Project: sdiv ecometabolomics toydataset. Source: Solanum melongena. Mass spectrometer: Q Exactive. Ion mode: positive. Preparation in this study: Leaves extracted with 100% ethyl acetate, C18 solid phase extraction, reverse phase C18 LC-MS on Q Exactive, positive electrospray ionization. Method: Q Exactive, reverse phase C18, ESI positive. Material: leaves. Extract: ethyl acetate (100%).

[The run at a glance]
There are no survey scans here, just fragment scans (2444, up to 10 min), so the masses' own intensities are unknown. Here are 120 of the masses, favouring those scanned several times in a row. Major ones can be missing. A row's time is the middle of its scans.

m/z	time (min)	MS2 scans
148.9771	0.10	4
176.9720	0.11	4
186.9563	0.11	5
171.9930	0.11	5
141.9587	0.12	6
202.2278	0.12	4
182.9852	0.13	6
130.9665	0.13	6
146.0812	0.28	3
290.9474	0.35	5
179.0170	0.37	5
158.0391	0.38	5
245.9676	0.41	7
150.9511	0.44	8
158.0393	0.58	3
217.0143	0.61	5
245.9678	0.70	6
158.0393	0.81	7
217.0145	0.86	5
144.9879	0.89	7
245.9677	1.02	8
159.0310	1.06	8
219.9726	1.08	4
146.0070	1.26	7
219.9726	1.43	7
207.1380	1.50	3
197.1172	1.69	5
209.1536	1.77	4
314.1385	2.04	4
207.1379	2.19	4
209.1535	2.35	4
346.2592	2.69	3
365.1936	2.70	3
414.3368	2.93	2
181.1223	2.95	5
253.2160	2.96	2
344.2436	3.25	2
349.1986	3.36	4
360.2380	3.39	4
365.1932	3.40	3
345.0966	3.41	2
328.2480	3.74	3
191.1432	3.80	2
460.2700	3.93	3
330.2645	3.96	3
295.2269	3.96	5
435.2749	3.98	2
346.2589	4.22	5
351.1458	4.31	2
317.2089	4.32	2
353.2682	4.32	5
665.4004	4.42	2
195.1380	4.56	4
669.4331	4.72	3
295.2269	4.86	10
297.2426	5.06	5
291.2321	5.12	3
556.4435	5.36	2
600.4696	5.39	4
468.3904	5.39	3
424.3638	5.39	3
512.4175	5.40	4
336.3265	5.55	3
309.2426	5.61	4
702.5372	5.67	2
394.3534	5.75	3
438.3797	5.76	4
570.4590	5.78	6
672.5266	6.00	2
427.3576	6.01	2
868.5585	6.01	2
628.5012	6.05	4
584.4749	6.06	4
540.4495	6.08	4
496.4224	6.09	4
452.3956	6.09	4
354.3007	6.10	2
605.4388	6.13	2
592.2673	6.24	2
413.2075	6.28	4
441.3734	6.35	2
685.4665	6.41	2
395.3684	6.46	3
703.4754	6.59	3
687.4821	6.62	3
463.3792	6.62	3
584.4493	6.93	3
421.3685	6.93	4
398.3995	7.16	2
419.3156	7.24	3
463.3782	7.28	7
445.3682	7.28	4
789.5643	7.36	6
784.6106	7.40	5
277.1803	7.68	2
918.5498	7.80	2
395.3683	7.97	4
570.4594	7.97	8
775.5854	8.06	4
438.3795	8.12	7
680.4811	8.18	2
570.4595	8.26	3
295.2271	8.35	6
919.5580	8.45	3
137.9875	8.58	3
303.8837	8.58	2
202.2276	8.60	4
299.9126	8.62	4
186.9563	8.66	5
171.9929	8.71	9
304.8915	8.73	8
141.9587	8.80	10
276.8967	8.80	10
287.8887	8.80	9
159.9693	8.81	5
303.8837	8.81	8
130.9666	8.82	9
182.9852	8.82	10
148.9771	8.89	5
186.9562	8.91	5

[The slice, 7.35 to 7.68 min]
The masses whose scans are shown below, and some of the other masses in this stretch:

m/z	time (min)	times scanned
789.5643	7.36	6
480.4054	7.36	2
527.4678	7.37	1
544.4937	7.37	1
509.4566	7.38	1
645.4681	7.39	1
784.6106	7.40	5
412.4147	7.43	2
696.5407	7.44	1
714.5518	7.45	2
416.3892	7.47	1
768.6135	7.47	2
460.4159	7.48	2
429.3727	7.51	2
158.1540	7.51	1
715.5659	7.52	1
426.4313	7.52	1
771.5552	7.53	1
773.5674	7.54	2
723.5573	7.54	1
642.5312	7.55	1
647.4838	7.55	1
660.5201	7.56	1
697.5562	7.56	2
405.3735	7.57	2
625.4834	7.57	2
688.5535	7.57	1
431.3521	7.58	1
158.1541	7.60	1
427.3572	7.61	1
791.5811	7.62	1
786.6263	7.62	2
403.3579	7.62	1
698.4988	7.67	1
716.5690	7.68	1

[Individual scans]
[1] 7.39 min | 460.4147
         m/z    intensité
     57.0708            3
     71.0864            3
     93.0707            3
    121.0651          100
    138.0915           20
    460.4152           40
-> Neutral formula C30H53NO2 ([M+H]+); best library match N-Docosanoyltyramine, SMILES CCCCCCCCCCCCCCCCCCCCCC(=O)NCCc1ccc(O)cc1. Branching and double-bond position are not determined by this spectrum.
Peaks: 57.0708 = C4H9+; 71.0864 = C5H11+; 93.0707 = C7H9+; 121.0651 = C8H9O+; 138.0915 = C8H12NO+; 460.4152 = precursor

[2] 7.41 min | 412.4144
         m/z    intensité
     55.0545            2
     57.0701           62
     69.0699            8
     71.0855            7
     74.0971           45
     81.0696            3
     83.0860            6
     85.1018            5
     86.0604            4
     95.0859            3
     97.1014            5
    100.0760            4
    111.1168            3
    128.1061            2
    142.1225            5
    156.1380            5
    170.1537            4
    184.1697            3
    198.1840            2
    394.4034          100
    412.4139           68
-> Fragments with one fitting formula: 85.1018 C6H13+, 83.0860 C6H11+, 74.0971 C4H12N+, 71.0855 C5H11+, 69.0699 C5H9+, 57.0701 C4H9+.

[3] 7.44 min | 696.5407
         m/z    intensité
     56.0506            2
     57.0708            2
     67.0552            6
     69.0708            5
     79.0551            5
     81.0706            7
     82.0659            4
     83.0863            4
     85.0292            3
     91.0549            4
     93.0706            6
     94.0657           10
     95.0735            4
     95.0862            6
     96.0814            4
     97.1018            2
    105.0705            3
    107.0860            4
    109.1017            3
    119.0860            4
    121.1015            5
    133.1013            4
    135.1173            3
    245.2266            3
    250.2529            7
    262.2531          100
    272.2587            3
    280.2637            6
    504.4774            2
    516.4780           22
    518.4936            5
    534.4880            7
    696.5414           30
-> The ion is C40H74NO8+. Likely class: Sphingolipids.
Peaks: 67.0552 = C5H7+; 69.0708 = C5H9+; 79.0551 = C6H7+; 81.0706 = C6H9+; 83.0863 = C6H11+; 93.0706 = C7H9+; 94.0657 = C6H8N+; 95.0862 = C7H11+; 119.0860 = C9H11+; 121.1015 = C9H13+; 250.2529 = C17H32N+; 262.2531 = C18H32N+; 280.2637 = C18H34NO+; 516.4780 = C34H62NO2+; 518.4936 = C34H64NO2+; 534.4880 = C34H64NO3+; 696.5414 = precursor

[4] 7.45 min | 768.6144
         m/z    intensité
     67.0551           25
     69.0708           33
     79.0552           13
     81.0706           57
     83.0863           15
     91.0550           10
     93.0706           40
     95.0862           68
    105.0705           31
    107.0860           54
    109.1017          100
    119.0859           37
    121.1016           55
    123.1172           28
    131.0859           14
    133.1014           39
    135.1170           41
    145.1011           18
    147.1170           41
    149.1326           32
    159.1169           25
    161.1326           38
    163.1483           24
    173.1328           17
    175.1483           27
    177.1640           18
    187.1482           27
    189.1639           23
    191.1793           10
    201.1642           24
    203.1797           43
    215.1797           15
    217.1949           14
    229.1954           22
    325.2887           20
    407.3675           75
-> Likely formula C48H78O6 ([M+NH4]+, ion C48H82NO6+).
Peaks: 67.0551 = C5H7+; 69.0708 = C5H9+; 79.0552 = C6H7+; 81.0706 = C6H9+; 83.0863 = C6H11+; 91.0550 = C7H7+; 93.0706 = C7H9+; 95.0862 = C7H11+; 105.0705 = C8H9+; 107.0860 = C8H11+; 109.1017 = C8H13+; 119.0859 = C9H11+; 121.1016 = C9H13+; 123.1172 = C9H15+; 131.0859 = C10H11+; 133.1014 = C10H13+; 135.1170 = C10H15+; 145.1011 = C11H13+; 147.1170 = C11H15+; 149.1326 = C11H17+; 159.1169 = C12H15+; 161.1326 = C12H17+; 163.1483 = C12H19+; 173.1328 = C13H17+; 175.1483 = C13H19+; 177.1640 = C13H21+; 187.1482 = C14H19+; 189.1639 = C14H21+; 191.1793 = C14H23+; 201.1642 = C15H21+; 203.1797 = C15H23+; 215.1797 = C16H23+; 217.1949 = C16H25+; 229.1954 = C17H25+; 407.3675 = C30H47+

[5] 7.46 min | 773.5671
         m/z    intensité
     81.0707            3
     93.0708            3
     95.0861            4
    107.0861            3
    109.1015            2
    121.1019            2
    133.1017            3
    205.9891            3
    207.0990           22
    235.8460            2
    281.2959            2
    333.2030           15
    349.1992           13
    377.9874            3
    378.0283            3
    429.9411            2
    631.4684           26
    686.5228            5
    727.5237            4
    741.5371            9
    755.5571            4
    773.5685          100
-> Elutes with scan 4, and the two masses fit one molecule, C48H78O6, as [M+NH4]+ there and [M+Na]+ here. So this ion is probably C48H78NaO6+.

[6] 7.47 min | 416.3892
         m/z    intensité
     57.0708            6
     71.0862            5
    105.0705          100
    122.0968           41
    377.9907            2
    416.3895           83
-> Likely formula C28H49NO ([M+H]+, ion C28H50NO+).
Structure candidates for C28H49NO [M+H]+, most likely first: CCCCCCCCCCCCCCCCCCCC(=O)NCCc1ccccc1 (in silico): 17%; not listed: 83%
Peaks: 57.0708 = C4H9+; 71.0862 = C5H11+; 105.0705 = C8H9+; 122.0968 = C8H12N+; 416.3895 = precursor

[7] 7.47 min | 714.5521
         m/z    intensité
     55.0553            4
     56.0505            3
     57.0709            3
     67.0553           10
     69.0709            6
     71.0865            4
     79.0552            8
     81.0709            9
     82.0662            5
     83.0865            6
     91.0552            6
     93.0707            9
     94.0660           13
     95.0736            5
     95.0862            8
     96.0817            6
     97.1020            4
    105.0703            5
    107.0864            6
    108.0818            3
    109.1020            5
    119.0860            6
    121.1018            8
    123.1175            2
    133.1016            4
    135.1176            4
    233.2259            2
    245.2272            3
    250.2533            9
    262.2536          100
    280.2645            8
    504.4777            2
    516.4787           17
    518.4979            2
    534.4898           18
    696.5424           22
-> A weak lead: HexCer 34:2;O3, C40H75NO9, [M+H]+.
Peaks: 67.0553 = C5H7+; 69.0709 = C5H9+; 79.0552 = C6H7+; 81.0709 = C6H9+; 82.0662 = C5H8N+; 83.0865 = C6H11+; 91.0552 = C7H7+; 93.0707 = C7H9+; 94.0660 = C6H8N+; 95.0862 = C7H11+; 96.0817 = C6H10N+; 97.1020 = C7H13+; 105.0703 = C8H9+; 107.0864 = C8H11+; 109.1020 = C8H13+; 119.0860 = C9H11+; 121.1018 = C9H13+; 133.1016 = C10H13+; 135.1176 = C10H15+; 250.2533 = C17H32N+; 262.2536 = C18H32N+; 280.2645 = C18H34NO+; 516.4787 = C34H62NO2+; 534.4898 = C34H64NO3+; 696.5424 = C40H74NO8+ loss of H2O

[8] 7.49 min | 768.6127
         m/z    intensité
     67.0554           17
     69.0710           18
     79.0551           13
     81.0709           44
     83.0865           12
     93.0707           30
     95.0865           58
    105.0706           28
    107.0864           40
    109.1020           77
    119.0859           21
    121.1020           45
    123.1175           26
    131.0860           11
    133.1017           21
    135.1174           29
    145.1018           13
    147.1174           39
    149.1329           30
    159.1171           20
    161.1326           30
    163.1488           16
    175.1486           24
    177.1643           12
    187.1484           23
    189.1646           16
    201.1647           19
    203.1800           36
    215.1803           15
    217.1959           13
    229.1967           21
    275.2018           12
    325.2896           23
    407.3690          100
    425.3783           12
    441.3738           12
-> Likely formula C48H78O6 ([M+NH4]+, ion C48H82NO6+).
Peaks: 67.0554 = C5H7+; 69.0710 = C5H9+; 79.0551 = C6H7+; 81.0709 = C6H9+; 83.0865 = C6H11+; 93.0707 = C7H9+; 95.0865 = C7H11+; 105.0706 = C8H9+; 107.0864 = C8H11+; 109.1020 = C8H13+; 119.0859 = C9H11+; 121.1020 = C9H13+; 123.1175 = C9H15+; 131.0860 = C10H11+; 133.1017 = C10H13+; 135.1174 = C10H15+; 145.1018 = C11H13+; 147.1174 = C11H15+; 149.1329 = C11H17+; 159.1171 = C12H15+; 161.1326 = C12H17+; 163.1488 = C12H19+; 175.1486 = C13H19+; 177.1643 = C13H21+; 187.1484 = C14H19+; 189.1646 = C14H21+; 201.1647 = C15H21+; 203.1800 = C15H23+; 215.1803 = C16H23+; 217.1959 = C16H25+; 229.1967 = C17H25+; 275.2018 = C18H27O2+; 325.2896 = C24H37+; 407.3690 = C30H47+; 425.3783 = C30H49O+; 441.3738 = C30H49O2+

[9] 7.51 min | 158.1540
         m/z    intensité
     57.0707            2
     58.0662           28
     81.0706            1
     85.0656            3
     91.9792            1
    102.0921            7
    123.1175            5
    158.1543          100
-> [M+H]+ of C9H19NO, probably 2,2,6,6-Tetramethyl-4-piperidinol, CC1(C)CC(O)CC(C)(C)N1.
Structure candidates for C9H19NO [M+H]+, most likely first: 2,2,6,6-Tetramethyl-4-piperidinol, CC1(C)CC(O)CC(C)(C)N1: 77%; not listed: 23%
Peaks: 57.0707 = C4H9+; 58.0662 = C3H8N+; 85.0656 = C5H9O+ loss of C4H11N; 102.0921 = C5H12NO+ loss of C4H8; 123.1175 = C9H15+ loss of H2O + NH3; 158.1543 = precursor

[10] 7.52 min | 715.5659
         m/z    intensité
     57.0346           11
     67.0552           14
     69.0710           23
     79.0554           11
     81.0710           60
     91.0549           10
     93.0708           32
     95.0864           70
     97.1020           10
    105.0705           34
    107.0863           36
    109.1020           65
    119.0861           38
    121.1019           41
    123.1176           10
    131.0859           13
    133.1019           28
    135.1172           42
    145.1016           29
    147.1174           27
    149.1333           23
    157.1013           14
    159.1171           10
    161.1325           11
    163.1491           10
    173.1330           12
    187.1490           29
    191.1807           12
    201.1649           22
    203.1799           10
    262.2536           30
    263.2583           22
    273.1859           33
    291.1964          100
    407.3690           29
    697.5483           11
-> Comes out with scan 4, and together they fit one molecule, C48H78O6, as [M+NH4]+ there and [M+H-2H2O]+ here. Without that clue: Candidate ion formulas, none certain: C48H75O4+ 0.38. Fragments with one fitting formula: 173.1330 C13H17+, 163.1491 C12H19+, 161.1325 C12H17+, 159.1171 C12H15+, 157.1013 C12H13+, 149.1333 C11H17+, 147.1174 C11H15+, 145.1016 C11H13+, 135.1172 C10H15+, 133.1019 C10H13+, 131.0859 C10H11+, 123.1176 C9H15+, 121.1019 C9H13+, 119.0861 C9H11+, 109.1020 C8H13+, 107.0863 C8H11+, 105.0705 C8H9+, 97.1020 C7H13+, 95.0864 C7H11+, 93.0708 C7H9+, 91.0549 C7H7+.

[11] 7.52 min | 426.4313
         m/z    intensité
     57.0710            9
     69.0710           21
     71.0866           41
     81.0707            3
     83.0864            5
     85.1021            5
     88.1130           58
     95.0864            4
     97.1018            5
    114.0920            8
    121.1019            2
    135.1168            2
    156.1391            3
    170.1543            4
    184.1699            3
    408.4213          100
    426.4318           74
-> Likely formula C27H55NO2 ([M+H]+, ion C27H56NO2+).
Structure candidates for C27H55NO2 [M+H]+, most likely first: CCCCCCCCCCCCCCCCCCCC(O)CC(=O)NCCCCC (in silico): 14%; CCCCCNC(=O)CCCCCCCCCCCCCCCCCCCCCO (in silico): 4%; not listed: 82%
Peaks: 57.0710 = C4H9+; 69.0710 = C5H9+; 71.0866 = C5H11+; 83.0864 = C6H11+; 85.1021 = C6H13+; 88.1130 = C5H14N+; 97.1018 = C7H13+; 114.0920 = C6H12NO+; 170.1543 = C10H20NO+; 408.4213 = C27H54NO+ loss of H2O; 426.4318 = precursor

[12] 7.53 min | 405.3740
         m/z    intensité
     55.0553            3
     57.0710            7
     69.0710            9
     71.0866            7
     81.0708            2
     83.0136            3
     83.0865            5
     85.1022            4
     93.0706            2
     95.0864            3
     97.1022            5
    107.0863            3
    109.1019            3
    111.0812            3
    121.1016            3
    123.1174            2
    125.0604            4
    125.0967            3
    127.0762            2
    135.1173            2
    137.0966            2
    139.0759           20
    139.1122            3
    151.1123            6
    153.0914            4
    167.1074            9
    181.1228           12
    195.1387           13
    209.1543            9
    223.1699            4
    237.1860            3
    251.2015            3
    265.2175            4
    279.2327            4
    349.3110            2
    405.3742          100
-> Candidate ion formulas, none certain: C27H49O2+ 0.88. Assuming C27H49O2+: assigned ions: 349.3110 C23H41O2+, 279.2327 C18H31O2+, 265.2175 C17H29O2+, 251.2015 C16H27O2+, 237.1860 C15H25O2+, 223.1699 C14H23O2+, 209.1543 C13H21O2+, 195.1387 C12H19O2+, 181.1228 C11H17O2+, 167.1074 C10H15O2+, 153.0914 C9H13O2+, 151.1123 C10H15O+, 139.1122 C9H15O+, 139.0759 C8H11O2+, 137.0966 C9H13O+, 135.1173 C10H15+, 127.0762 C7H11O2+, 125.0967 C8H13O+, 125.0604 C7H9O2+, 123.1174 C9H15+, 121.1016 C9H13+, 111.0812 C7H11O+, 109.1019 C8H13+, 107.0863 C8H11+, 97.1022 C7H13+, 95.0864 C7H11+, 93.0706 C7H9+, 85.1022 C6H13+, 83.0865 C6H11+, 83.0136 C4H3O2+, 81.0708 C6H9+, 71.0866 C5H11+, 69.0710 C5H9+, 57.0710 C4H9+, 55.0553 C4H7+.

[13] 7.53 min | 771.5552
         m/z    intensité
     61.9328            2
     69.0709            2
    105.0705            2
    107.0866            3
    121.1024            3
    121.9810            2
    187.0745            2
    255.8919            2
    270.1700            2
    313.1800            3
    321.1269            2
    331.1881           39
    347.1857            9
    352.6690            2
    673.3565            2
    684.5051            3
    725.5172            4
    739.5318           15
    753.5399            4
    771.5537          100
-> Precursor loses CH4O to 739.5318, C2H6O to 725.5172. Fragments with one fitting formula: 107.0866 C8H11+, 105.0705 C8H9+.

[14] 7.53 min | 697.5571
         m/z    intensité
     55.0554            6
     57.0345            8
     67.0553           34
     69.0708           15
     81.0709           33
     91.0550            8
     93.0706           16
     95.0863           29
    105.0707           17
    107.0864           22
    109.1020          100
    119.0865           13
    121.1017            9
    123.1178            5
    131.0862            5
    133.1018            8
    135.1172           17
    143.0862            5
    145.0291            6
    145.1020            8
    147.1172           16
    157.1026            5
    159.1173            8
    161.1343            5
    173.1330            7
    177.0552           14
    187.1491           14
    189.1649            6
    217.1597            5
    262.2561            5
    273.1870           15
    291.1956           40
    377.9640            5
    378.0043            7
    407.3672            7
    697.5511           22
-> Fragments with one fitting formula: 173.1330 C13H17+, 159.1173 C12H15+, 147.1172 C11H15+, 145.1020 C11H13+, 135.1172 C10H15+, 133.1018 C10H13+, 131.0862 C10H11+, 123.1178 C9H15+, 121.1017 C9H13+, 119.0865 C9H11+, 109.1020 C8H13+, 107.0864 C8H11+, 105.0707 C8H9+, 95.0863 C7H11+, 93.0706 C7H9+, 91.0550 C7H7+, 69.0708 C5H9+.

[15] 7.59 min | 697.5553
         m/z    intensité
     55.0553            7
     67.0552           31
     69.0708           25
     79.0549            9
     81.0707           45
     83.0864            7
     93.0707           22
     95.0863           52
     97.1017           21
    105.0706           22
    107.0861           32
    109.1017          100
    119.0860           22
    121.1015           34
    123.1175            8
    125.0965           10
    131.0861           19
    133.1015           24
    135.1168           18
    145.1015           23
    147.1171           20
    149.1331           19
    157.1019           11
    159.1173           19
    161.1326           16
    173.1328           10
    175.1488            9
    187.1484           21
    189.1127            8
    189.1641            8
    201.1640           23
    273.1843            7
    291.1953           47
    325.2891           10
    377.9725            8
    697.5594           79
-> Candidate ion formulas, none certain: C48H73O3+ 0.56. If right, neutral C48H72O3, [M+H]+. Assuming C48H73O3+: peaks explained: 325.2891 C24H37+, 291.1953 C18H27O3+, 201.1640 C15H21+, 189.1641 C14H21+, 187.1484 C14H19+, 175.1488 C13H19+, 173.1328 C13H17+, 161.1326 C12H17+, 159.1173 C12H15+, 157.1019 C12H13+, 149.1331 C11H17+, 147.1171 C11H15+, 145.1015 C11H13+, 135.1168 C10H15+, 133.1015 C10H13+, 131.0861 C10H11+, 125.0965 C8H13O+, 123.1175 C9H15+, 121.1015 C9H13+, 119.0860 C9H11+, 109.1017 C8H13+, 107.0861 C8H11+, 105.0706 C8H9+, 97.1017 C7H13+, 95.0863 C7H11+, 93.0707 C7H9+, 83.0864 C6H11+, 81.0707 C6H9+, 79.0549 C6H7+, 69.0708 C5H9+, 67.0552 C5H7+, 55.0553 C4H7+.

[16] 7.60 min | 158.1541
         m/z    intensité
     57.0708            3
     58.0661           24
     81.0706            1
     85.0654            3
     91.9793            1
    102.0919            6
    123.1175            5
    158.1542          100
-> [M+H]+ of C9H19NO, probably 2,2,6,6-Tetramethyl-4-piperidinol, CC1(C)CC(O)CC(C)(C)N1.
Structure candidates for C9H19NO [M+H]+, most likely first: 2,2,6,6-Tetramethyl-4-piperidinol, CC1(C)CC(O)CC(C)(C)N1: 77%; not listed: 23%
Peaks: 57.0708 = C4H9+; 58.0661 = C3H8N+; 85.0654 = C5H9O+ loss of C4H11N; 102.0919 = C5H12NO+ loss of C4H8; 123.1175 = C9H15+ loss of H2O + NH3; 158.1542 = precursor

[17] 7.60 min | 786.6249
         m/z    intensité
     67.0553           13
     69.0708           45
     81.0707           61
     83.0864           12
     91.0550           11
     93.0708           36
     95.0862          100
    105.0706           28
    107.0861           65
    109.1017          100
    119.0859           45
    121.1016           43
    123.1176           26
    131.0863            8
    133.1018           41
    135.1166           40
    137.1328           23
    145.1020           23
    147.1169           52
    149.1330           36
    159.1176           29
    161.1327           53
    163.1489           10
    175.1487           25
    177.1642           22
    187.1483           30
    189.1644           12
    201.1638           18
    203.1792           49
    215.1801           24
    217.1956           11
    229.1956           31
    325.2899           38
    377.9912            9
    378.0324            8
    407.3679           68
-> Fragments with one fitting formula: 163.1489 C12H19+, 161.1327 C12H17+, 159.1176 C12H15+, 149.1330 C11H17+, 147.1169 C11H15+, 145.1020 C11H13+, 137.1328 C10H17+, 133.1018 C10H13+, 131.0863 C10H11+, 123.1176 C9H15+, 121.1016 C9H13+, 119.0859 C9H11+, 109.1017 C8H13+, 107.0861 C8H11+, 105.0706 C8H9+, 95.0862 C7H11+, 93.0708 C7H9+, 91.0550 C7H7+, 83.0864 C6H11+, 81.0707 C6H9+, 69.0708 C5H9+.

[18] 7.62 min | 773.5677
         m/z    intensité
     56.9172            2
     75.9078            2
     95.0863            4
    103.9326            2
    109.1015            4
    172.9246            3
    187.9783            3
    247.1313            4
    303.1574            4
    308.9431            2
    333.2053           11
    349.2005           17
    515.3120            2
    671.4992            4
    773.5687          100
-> Comes out with scan 4, and together they fit one molecule, C48H78O6, as [M+NH4]+ there and [M+Na]+ here. Without that clue: Fragments with one fitting formula: 109.1015 C8H13+, 95.0863 C7H11+.

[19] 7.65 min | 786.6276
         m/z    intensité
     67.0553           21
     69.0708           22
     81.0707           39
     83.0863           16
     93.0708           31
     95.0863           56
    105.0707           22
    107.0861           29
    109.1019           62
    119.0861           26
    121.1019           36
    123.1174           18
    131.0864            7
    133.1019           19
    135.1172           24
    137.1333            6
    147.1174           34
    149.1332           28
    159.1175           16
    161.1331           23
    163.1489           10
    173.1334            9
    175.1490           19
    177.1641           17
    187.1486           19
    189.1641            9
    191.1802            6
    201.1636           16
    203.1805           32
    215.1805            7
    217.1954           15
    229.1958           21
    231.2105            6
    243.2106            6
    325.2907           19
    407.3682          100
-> Fragments with one fitting formula: 173.1334 C13H17+, 163.1489 C12H19+, 161.1331 C12H17+, 159.1175 C12H15+, 149.1332 C11H17+, 147.1174 C11H15+, 137.1333 C10H17+, 135.1172 C10H15+, 133.1019 C10H13+, 131.0864 C10H11+, 123.1174 C9H15+, 121.1019 C9H13+, 119.0861 C9H11+, 109.1019 C8H13+, 107.0861 C8H11+, 105.0707 C8H9+, 95.0863 C7H11+, 93.0708 C7H9+, 83.0863 C6H11+, 81.0707 C6H9+, 69.0708 C5H9+.

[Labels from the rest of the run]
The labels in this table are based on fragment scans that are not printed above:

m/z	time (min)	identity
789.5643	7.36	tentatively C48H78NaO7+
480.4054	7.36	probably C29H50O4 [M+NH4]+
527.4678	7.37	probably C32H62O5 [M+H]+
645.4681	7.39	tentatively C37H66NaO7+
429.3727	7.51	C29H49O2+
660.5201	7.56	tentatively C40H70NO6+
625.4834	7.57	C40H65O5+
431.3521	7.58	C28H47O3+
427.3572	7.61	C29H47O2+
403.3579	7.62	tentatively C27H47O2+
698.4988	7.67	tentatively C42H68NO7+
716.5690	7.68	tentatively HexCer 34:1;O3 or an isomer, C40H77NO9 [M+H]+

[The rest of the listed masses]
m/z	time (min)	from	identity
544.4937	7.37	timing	probably [M+NH4]+ of the molecule that gives 527.4678 (C32H62O5)
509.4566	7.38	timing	probably [M+H-H2O]+ of the molecule that gives 527.4678 (C32H62O5)
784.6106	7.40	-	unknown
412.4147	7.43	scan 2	unknown
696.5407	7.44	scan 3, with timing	probably [M+H-H2O]+ of the molecule that gives 714.5518 (tentatively HexCer 34:2;O3)
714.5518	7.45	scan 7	tentatively HexCer 34:2;O3, C40H75NO9 [M+H]+
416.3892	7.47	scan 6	probably C28H49NO [M+H]+
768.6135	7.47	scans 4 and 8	probably C48H78O6 [M+NH4]+
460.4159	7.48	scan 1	putatively N-Docosanoyltyramine or an isomer, C30H53NO2 [M+H]+
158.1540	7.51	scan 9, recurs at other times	likely 2,2,6,6-Tetramethyl-4-piperidinol, C9H19NO [M+H]+, usually a lab contaminant (perhaps background, or a peak's tail)
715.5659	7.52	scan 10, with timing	probably [M+H-2H2O]+ of the molecule that gives 768.6135 (C48H78O6)
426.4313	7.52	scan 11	probably C27H55NO2 [M+H]+
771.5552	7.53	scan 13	unknown
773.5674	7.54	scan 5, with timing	probably [M+Na]+ of the molecule that gives 768.6135 (C48H78O6)
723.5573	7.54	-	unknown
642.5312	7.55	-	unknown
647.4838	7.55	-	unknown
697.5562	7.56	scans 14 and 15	unknown
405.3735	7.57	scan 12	unknown
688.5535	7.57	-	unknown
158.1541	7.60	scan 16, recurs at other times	likely 2,2,6,6-Tetramethyl-4-piperidinol, C9H19NO [M+H]+, usually a lab contaminant (perhaps background, or a peak's tail)
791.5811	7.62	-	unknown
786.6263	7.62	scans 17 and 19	unknown

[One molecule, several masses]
- At 7.37 min, 3 masses probably come from one molecule, C32H62O5: 527.4678 [M+H]+, 544.4937 [M+NH4]+ and 509.4566 [M+H-H2O]+.
- At 7.45 min, 2 masses probably come from one molecule, tentatively HexCer 34:2;O3 (C40H75NO9): 714.5518 [M+H]+ and 696.5407 [M+H-H2O]+.
- At 7.47 min, 3 masses probably come from one molecule, C48H78O6: 768.6135 [M+NH4]+, 773.5674 [M+Na]+ and 715.5659 [M+H-2H2O]+.